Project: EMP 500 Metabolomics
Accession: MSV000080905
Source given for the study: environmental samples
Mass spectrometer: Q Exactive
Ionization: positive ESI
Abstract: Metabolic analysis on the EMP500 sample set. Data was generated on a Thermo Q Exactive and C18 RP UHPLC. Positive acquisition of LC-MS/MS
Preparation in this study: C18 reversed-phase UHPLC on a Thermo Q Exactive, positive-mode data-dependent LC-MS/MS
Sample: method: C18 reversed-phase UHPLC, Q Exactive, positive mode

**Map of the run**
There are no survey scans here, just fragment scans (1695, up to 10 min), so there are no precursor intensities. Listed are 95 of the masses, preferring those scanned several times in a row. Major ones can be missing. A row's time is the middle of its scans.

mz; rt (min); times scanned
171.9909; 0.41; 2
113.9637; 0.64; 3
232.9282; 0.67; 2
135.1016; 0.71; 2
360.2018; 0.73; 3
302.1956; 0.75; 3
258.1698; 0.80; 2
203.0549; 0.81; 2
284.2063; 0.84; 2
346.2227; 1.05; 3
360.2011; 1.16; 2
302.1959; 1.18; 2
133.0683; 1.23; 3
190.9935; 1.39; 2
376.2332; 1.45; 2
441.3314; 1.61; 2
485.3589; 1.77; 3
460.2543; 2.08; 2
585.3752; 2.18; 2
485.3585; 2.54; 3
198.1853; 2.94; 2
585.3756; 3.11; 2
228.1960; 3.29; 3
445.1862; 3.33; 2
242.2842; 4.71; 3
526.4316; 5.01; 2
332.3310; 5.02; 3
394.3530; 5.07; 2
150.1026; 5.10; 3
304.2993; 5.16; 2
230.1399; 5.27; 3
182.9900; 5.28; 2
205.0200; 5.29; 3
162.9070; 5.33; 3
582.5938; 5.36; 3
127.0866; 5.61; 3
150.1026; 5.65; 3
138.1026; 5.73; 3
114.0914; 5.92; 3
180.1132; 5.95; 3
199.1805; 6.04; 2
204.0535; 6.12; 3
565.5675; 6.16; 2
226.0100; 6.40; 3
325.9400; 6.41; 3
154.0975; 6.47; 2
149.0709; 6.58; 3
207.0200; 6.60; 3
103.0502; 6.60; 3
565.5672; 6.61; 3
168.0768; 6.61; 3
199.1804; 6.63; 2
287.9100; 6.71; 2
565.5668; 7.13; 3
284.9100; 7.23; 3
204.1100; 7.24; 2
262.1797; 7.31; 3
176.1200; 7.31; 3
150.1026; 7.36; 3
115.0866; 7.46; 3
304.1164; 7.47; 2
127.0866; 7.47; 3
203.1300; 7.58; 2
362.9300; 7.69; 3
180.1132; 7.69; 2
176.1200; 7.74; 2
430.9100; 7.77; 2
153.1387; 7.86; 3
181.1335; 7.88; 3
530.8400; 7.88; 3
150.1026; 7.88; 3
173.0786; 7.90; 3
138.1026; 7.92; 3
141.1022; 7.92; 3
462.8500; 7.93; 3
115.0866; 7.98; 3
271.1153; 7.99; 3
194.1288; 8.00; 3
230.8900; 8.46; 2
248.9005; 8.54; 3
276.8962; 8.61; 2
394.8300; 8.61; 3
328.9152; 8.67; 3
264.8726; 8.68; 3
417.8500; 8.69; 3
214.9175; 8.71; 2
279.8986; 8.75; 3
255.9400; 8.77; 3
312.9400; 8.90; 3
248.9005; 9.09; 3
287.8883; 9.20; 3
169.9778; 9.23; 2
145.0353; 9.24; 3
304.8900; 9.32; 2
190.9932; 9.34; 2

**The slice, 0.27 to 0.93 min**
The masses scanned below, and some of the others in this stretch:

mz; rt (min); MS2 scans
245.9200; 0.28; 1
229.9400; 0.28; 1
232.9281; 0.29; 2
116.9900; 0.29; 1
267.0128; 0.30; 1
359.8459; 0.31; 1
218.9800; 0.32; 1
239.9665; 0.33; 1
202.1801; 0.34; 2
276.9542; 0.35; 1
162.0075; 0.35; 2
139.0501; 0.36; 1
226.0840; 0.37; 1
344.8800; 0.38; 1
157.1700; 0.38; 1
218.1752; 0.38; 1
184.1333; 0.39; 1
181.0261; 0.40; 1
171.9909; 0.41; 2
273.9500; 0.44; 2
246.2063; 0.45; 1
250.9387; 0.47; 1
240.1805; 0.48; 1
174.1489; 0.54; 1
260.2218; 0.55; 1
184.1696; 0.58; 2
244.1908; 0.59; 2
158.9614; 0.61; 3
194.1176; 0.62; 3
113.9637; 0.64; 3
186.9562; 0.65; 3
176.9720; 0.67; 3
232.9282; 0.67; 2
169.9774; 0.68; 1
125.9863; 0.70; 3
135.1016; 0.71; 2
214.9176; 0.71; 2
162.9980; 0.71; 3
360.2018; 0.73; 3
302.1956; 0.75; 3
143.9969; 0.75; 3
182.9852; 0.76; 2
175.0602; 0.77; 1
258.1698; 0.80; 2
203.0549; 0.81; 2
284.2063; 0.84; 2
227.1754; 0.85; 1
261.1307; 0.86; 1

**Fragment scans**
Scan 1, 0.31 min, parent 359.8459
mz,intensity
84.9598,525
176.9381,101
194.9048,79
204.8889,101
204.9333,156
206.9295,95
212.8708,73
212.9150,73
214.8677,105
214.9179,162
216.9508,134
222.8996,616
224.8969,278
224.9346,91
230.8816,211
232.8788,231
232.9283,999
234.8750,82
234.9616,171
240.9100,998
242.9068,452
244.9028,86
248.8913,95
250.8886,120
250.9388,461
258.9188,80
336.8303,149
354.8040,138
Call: Likely inorganic or metal-containing ion. Estimated probability 0.65.

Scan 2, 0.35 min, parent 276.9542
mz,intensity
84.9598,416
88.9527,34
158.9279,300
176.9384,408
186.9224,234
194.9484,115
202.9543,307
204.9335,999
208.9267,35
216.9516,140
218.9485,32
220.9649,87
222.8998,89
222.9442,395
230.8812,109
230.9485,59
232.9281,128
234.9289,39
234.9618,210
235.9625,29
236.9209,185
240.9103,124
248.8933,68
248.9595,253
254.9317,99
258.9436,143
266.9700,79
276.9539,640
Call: Likely inorganic or metal-containing ion. Estimated probability 0.80.

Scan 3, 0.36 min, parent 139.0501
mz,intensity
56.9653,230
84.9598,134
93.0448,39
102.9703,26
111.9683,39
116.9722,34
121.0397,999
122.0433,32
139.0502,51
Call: C6H7N2O2+; most likely C6H6N2O2 as [M+H]+. No structure assigned. Estimated probability 0.98.
Peaks: 139.0502 = C6H7N2O2+ precursor | 121.0397 = C6H5N2O+ (H2O lost)
Possible structures for C6H6N2O2 [M+H]+ (probability): 28% Urocanic acid, O=C(O)C=Cc1cnc[nH]1 | 5% 2-methanimidoyl-1H-pyrrole-3-carboxylic acid, N=Cc1[nH]ccc1C(=O)O | 5% 2-aminonicotinic acid, Nc1ncccc1C(=O)O | 62% not listed

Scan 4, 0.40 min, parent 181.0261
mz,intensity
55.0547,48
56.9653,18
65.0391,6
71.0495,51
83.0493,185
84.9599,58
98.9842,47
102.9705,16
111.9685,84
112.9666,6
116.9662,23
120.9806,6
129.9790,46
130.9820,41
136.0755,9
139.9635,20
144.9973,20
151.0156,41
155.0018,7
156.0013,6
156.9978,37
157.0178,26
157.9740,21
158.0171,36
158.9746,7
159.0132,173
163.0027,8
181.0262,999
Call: Ion formula probably C5H10O5P+.

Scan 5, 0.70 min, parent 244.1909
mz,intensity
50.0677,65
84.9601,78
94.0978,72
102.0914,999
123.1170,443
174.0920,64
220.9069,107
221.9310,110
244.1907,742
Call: The ion is C13H26NO3+. This scan alone may not settle the call. Estimated probability 0.98.
Peaks: 244.1907 = C13H26NO3+ precursor | 123.1170 = C9H15+ (C4H11NO3 lost) | 102.0914 = C5H12NO+ (C8H14O2 lost)
Possible structures for C13H25NO3 [M+H]+ (probability): 9% CC(=O)OCCN1C(C)(C)CC(O)CC1(C)C (in silico) | 3% CC1(C)CC(O)CC(C)(C)N1CCCC(=O)O | 88% not listed

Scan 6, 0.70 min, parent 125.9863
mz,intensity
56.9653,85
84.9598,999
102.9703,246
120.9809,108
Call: Probably not a sample metabolite as such: calcium adduct ion, CaC3H4NO2+. Estimated probability 0.65.

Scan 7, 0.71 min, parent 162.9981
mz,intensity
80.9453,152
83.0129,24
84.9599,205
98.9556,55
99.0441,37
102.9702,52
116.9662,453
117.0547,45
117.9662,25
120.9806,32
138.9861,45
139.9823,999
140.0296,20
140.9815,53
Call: Likely inorganic or metal-containing ion. This scan alone may not settle the call. Estimated probability 0.78.

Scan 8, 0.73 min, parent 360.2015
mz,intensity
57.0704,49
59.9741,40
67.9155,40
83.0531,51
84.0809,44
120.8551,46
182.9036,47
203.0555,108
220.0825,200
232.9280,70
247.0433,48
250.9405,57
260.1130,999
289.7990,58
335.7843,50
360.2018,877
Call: C17H30NO7+; most likely C17H29NO7 as [M+H]+. No structure assigned. This scan alone may not settle the call. Estimated probability 0.86.
Peaks: 360.2018 = C17H30NO7+ precursor | 260.1130 = C11H18NO6+ (C6H12O lost) | 220.0825 = C8H14NO6+ (C9H16O lost) | 203.0555 = C8H11O6+ (C9H19NO lost) | 84.0809 = C5H10N+ | 57.0704 = C4H9+
Possible structures for C17H29NO7 [M+H]+ (probability): 11% CC1(C)CC(OC(=O)CC(CC(=O)O)C(=O)O)CC(C)(C)N1CCO (in silico) | 89% not listed

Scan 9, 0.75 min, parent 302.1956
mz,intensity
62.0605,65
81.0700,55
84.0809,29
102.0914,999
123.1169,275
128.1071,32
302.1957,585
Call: Tentatively CC1(C)CC(OC(=O)CCC(=O)O)CC(C)(C)N1CCO (C15H27NO5, [M+H]+). Estimated probability 0.66.
Peaks: 302.1957 = C15H28NO5+ precursor | 123.1169 = C9H15+ (C6H13NO5 lost) | 102.0914 = C5H12NO+ | 81.0700 = C6H9+ | 62.0605 = C2H8NO+
Possible structures for C15H27NO5 [M+H]+ (probability): 66% CC1(C)CC(OC(=O)CCC(=O)O)CC(C)(C)N1CCO | 5% CC1(C)CC(O)CC(C)(C)N1CCOC(=O)CCC(=O)O | 4% CCON1C(C)(C)CC(OC(=O)CCC(=O)O)CC1(C)C | 3% CC(O)N1C(C)(C)CC(OC(=O)CCC(=O)O)CC1(C)C | 22% not listed

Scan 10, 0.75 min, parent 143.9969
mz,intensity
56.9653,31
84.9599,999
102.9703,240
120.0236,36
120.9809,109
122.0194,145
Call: Likely inorganic or metal-containing ion. Estimated probability 0.80.

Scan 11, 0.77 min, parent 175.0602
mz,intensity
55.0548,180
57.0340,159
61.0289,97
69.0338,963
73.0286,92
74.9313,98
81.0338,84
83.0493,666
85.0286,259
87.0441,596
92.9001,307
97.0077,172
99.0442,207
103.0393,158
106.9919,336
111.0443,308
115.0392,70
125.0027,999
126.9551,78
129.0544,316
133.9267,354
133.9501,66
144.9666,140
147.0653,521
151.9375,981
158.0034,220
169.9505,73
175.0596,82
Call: The ion is C7H11O5+. Estimated probability 0.99.
Peaks: 175.0596 = C7H11O5+ precursor | 147.0653 = C6H11O4+ (CO lost) | 129.0544 = C6H9O3+ (CH2O2 lost) | 115.0392 = C5H7O3+ (C2H4O2 lost) | 111.0443 = C6H7O2+ (CH2O2 + H2O lost) | 103.0393 = C4H7O3+ (C3H4O2 lost) | 99.0442 = C5H7O2+ (C2H4O3 lost) | 87.0441 = C4H7O2+ (C3H4O3 lost) | 85.0286 = C4H5O2+ (C3H6O3 lost) | 83.0493 = C5H7O+ (C2H4O4 lost) | 81.0338 = C5H5O+ (C2H6O4 lost) | 73.0286 = C3H5O2+ (C4H6O3 lost) | 69.0338 = C4H5O+ (C3H6O4 lost) | 61.0289 = C2H5O2+ (C5H6O3 lost) | 57.0340 = C3H5O+ (C4H6O4 lost) | 55.0548 = C4H7+ (C3H4O5 lost)
Possible structures (probability): 29% O=COC1COC2C(O)COC12 as [M+H]+ | 6% O=COC(CO)C1OCC(O)C1O as [M+H-H2O]+ | 3% [2-(3,4-dihydroxyoxolan-2-yl)-2-hydroxyethyl] formate, O=COCC(O)C1OCC(O)C1O as [M+H-H2O]+ | 62% not listed

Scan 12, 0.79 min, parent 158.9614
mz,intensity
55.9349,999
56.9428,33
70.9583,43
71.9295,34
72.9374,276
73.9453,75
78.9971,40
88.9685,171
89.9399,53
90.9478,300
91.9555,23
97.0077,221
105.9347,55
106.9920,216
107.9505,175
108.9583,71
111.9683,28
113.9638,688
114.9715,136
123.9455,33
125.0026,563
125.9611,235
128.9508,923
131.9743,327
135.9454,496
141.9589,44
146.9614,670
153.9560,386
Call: Likely salt cluster ion. Estimated probability 0.80.

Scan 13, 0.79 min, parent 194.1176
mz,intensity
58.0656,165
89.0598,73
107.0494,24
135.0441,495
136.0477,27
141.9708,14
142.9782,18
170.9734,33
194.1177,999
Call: C11H16NO2+; most likely C11H16NO2 as [M]+. No structure assigned. Estimated probability 0.86.
Peaks: 194.1177 = C11H16NO2+ precursor | 135.0441 = C8H7O2+ (C3H9N lost) | 107.0494 = C7H7O+ (C4H9NO lost) | 58.0656 = C3H8N+ (C8H8O2 lost)
Possible structures for C11H16NO2 [M]+ (probability): 57% (4-carboxyphenyl)methyl-trimethylazanium, C[N+](C)(C)Cc1ccc(C(=O)O)cc1 | 6% (3-carboxyphenyl)methyl-trimethylazanium, C[N+](C)(C)Cc1cccc(C(=O)O)c1 | 37% not listed

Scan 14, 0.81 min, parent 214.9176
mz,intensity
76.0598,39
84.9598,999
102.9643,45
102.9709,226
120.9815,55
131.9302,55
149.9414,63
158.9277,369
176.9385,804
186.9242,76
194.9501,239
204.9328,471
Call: Likely inorganic or metal-containing ion. Estimated probability 0.80.

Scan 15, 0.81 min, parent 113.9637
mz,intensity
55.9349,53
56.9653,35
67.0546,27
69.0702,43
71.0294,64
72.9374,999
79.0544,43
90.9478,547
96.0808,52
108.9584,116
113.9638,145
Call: Probably not a sample metabolite as such: iron adduct ion, FeC2H4NO+. Estimated probability 0.97.

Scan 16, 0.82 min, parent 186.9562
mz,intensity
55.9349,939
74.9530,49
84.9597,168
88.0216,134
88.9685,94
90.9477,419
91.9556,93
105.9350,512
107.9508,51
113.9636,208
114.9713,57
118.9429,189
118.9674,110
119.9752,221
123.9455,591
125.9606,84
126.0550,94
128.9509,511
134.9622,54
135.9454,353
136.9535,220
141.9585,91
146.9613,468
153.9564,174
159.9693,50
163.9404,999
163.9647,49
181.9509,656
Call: Likely inorganic or metal-containing ion. Estimated probability 0.80.

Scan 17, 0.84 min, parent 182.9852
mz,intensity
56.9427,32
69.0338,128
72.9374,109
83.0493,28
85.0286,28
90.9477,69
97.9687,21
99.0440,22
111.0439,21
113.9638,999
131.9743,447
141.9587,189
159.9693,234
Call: Likely inorganic or metal-containing ion. Estimated probability 0.80.

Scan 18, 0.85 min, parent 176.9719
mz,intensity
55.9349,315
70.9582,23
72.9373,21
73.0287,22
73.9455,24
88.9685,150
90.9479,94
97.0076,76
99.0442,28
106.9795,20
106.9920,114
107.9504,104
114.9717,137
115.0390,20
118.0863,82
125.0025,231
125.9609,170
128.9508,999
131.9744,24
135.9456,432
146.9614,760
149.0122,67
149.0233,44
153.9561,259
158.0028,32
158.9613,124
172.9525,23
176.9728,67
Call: Likely inorganic or metal-containing ion. Estimated probability 0.80.

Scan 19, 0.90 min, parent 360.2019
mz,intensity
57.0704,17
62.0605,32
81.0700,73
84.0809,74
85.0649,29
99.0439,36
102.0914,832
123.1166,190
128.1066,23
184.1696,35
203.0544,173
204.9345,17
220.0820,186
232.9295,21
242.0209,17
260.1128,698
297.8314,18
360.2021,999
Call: C17H30NO7+; most likely C17H29NO7 as [M+H]+. No structure assigned. This scan alone may not settle the call. Estimated probability 0.85.
Peaks: 360.2021 = C17H30NO7+ precursor | 260.1128 = C11H18NO6+ (C6H12O lost) | 220.0820 = C8H14NO6+ (C9H16O lost) | 203.0544 = C8H11O6+ (C9H19NO lost) | 184.1696 = C11H22NO+ (C6H8O6 lost) | 123.1166 = C9H15+ | 102.0914 = C5H12NO+ | 99.0439 = C5H7O2+ | 84.0809 = C5H10N+ | 81.0700 = C6H9+
Possible structures for C17H29NO7 [M+H]+ (probability): 11% CC1(C)CC(OC(=O)CC(CC(=O)O)C(=O)O)CC(C)(C)N1CCO (in silico) | 89% not listed

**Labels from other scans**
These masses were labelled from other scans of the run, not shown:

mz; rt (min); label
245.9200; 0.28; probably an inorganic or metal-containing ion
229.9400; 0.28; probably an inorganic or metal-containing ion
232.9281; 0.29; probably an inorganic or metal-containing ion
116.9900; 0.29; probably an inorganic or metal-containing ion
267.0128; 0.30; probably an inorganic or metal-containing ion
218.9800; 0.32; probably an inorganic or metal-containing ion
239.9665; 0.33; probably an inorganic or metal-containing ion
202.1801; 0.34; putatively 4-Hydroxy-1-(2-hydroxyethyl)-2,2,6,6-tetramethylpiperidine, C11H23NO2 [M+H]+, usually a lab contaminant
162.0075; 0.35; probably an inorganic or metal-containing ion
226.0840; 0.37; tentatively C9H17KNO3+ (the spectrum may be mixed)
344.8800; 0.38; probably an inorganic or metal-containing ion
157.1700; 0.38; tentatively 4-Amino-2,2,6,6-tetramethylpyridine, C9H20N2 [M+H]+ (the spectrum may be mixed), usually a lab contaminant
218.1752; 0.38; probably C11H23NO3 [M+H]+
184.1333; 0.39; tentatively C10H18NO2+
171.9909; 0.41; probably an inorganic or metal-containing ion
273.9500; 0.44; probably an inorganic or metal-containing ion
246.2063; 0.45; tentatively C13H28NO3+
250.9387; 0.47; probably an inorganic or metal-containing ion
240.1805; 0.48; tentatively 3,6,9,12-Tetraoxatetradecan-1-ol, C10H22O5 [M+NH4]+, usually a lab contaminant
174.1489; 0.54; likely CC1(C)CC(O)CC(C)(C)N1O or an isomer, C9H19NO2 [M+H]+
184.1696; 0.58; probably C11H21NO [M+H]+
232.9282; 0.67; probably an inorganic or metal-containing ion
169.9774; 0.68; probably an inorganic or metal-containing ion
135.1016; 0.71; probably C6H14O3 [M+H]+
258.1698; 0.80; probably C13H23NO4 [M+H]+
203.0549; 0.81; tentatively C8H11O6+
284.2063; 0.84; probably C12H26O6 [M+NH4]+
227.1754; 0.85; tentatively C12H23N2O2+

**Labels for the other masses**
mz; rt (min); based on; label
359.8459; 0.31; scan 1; probably an inorganic or metal-containing ion
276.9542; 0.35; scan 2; probably an inorganic or metal-containing ion
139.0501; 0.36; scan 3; probably C6H6N2O2 [M+H]+
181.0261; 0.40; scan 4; tentatively C5H10O5P+
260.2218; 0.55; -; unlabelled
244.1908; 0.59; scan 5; probably C13H26NO3+
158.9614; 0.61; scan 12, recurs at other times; probably a salt cluster ion (perhaps background, or a peak's tail)
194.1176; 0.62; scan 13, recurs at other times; probably C11H16NO2 [M]+ (perhaps background, or a peak's tail)
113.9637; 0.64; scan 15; probably an iron adduct ion
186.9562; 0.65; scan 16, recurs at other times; probably an inorganic or metal-containing ion (perhaps background, or a peak's tail)
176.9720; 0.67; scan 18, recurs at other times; probably an inorganic or metal-containing ion (perhaps background, or a peak's tail)
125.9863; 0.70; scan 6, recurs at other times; probably a calcium adduct ion (perhaps background, or a peak's tail)
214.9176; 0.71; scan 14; probably an inorganic or metal-containing ion
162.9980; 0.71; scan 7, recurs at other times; probably an inorganic or metal-containing ion (perhaps background, or a peak's tail)
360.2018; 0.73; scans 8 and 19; probably C17H29NO7 [M+H]+
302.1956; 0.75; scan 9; tentatively CC1(C)CC(OC(=O)CCC(=O)O)CC(C)(C)N1CCO, C15H27NO5 [M+H]+, usually a lab contaminant
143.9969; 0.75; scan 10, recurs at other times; probably an inorganic or metal-containing ion (perhaps background, or a peak's tail)
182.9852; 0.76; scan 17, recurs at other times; probably an inorganic or metal-containing ion (perhaps background, or a peak's tail)
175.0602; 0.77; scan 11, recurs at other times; C7H11O5+ (perhaps background, or a peak's tail)
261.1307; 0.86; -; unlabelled